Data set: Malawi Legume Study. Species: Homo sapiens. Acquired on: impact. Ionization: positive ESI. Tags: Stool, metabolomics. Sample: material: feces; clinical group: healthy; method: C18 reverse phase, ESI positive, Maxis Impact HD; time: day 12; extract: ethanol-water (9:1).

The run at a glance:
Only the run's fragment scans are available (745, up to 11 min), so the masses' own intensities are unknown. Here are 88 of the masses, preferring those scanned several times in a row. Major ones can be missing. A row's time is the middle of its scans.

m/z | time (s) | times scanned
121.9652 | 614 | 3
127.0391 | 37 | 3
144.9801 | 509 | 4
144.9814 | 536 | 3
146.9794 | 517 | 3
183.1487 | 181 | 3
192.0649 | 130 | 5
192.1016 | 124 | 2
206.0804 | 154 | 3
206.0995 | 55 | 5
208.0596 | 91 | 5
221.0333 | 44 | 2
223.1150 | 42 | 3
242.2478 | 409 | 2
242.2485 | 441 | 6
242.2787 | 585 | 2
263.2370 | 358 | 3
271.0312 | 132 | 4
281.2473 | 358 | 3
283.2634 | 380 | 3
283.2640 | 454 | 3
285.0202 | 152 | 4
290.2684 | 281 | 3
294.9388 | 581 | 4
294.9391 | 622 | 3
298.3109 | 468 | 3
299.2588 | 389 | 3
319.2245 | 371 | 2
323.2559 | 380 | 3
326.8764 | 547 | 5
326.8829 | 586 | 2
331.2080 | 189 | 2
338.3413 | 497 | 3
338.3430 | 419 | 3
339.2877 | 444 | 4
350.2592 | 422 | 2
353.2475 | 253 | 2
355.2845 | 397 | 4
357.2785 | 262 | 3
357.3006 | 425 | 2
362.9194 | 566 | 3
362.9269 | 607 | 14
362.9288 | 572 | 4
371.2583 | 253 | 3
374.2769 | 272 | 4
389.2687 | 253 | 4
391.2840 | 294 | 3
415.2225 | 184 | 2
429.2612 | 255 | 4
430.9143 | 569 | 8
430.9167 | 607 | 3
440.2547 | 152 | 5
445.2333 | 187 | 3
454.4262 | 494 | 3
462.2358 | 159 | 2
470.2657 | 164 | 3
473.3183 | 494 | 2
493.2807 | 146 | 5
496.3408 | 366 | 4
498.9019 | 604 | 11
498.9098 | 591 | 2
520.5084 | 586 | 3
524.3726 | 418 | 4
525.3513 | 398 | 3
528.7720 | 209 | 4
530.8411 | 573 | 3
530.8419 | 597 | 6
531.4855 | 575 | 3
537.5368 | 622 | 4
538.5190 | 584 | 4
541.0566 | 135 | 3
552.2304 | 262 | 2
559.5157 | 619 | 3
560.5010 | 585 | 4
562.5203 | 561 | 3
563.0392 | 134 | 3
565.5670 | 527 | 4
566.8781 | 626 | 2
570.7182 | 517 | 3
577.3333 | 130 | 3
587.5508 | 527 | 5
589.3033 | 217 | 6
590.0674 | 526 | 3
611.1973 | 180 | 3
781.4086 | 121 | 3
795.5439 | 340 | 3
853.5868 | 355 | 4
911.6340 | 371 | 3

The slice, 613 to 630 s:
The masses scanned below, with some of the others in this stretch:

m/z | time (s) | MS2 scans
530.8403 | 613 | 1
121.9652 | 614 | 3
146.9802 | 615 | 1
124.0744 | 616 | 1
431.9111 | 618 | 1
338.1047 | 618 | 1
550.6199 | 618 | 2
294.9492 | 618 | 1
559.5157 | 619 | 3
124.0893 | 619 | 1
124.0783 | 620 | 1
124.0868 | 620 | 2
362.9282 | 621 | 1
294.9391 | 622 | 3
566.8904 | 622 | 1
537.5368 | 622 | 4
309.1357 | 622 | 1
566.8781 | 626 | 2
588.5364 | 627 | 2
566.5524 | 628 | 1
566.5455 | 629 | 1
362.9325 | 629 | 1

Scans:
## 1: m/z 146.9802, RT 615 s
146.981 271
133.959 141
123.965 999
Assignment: Likely inorganic or metal-containing ion. (p = 0.80)

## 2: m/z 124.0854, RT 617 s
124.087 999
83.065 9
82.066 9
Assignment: Ion C6H10N3+, likely [M+H]+ of C6H9N3; structure open. (p = 0.80).
Chance of each structure for C6H9N3 [M+H]+: 0.10 2-amino-4,6-dimethylpyrimidine, Cc1cc(C)nc(N)n1 | 0.04 2,5-dimethylpyrimidin-4-amine, Cc1ncc(C)c(N)n1 | 0.86 none of these
Peaks: m/z 82.066 C5H8N+ | m/z 124.087 C6H10N3+ precursor

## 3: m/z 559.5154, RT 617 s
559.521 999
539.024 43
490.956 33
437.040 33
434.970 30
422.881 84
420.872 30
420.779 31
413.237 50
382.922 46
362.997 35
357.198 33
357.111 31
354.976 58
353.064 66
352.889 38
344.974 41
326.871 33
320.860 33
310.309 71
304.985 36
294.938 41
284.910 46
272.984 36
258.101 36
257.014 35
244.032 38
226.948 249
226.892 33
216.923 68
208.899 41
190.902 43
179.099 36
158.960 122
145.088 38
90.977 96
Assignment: Best ion formula, uncertain: C34H68N2NaO2+. Another ion of the same compound would help confirm this.

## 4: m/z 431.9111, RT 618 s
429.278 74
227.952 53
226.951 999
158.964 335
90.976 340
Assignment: Likely inorganic or metal-containing ion. (p = 0.80)

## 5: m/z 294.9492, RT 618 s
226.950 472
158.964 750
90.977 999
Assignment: Likely inorganic or metal-containing ion. (p = 0.80)

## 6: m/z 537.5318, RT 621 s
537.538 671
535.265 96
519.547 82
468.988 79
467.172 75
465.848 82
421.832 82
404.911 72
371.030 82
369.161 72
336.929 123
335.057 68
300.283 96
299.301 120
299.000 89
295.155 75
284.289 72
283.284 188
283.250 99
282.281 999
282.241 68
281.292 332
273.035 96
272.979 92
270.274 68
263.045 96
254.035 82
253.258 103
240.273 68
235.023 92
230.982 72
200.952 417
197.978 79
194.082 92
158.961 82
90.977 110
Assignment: Best ion formula, uncertain: C34H69N2O2+. A better scan would help confirm this.

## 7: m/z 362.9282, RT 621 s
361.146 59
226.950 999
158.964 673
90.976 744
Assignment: Likely salt cluster ion. (p = 0.80)

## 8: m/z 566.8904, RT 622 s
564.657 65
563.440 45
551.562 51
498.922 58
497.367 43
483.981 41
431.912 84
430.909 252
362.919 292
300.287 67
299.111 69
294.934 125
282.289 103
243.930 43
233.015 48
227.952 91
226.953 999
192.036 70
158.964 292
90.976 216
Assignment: Likely salt cluster ion. A better scan would help confirm this. (p = 0.73)

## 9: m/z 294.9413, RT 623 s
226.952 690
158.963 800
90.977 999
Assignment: Likely salt cluster ion. (p = 0.97)

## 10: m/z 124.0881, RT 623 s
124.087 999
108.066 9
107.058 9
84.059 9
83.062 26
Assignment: Best ion formula, uncertain: C6H10N3+. A better scan would help confirm this.

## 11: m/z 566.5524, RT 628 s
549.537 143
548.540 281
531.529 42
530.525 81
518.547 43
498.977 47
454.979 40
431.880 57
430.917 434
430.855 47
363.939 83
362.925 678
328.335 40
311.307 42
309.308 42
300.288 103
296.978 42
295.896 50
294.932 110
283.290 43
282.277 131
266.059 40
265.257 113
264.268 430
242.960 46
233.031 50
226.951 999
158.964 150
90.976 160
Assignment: [M+H]+ of Cer 18:1;O2/18:0, C36H71NO3 (rule-based lipid annotation).
Peaks: m/z 264.268 C18H34N+ | m/z 300.288 C18H38NO2+ | m/z 548.540 C36H70NO2+

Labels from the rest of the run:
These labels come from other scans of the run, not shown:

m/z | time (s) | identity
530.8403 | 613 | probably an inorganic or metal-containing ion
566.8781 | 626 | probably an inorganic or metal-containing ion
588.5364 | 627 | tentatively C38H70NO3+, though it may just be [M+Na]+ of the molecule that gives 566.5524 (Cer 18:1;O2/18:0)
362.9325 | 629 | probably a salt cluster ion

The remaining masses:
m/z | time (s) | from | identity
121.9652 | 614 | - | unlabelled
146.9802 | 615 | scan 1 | probably an inorganic or metal-containing ion
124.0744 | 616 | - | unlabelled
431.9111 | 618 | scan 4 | probably an inorganic or metal-containing ion
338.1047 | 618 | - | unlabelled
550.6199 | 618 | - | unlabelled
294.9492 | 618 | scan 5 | probably an inorganic or metal-containing ion
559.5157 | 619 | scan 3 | tentatively C34H68N2NaO2+
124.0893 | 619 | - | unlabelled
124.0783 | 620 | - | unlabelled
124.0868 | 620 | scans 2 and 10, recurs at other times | probably C6H9N3 [M+H]+ (perhaps background, or a peak's tail)
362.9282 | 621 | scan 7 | probably a salt cluster ion
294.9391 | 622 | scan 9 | probably a salt cluster ion
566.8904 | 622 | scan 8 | probably a salt cluster ion
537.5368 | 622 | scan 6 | tentatively C34H69N2O2+
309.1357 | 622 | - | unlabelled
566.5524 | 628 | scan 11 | Cer 18:1;O2/18:0, C36H71NO3 [M+H]+
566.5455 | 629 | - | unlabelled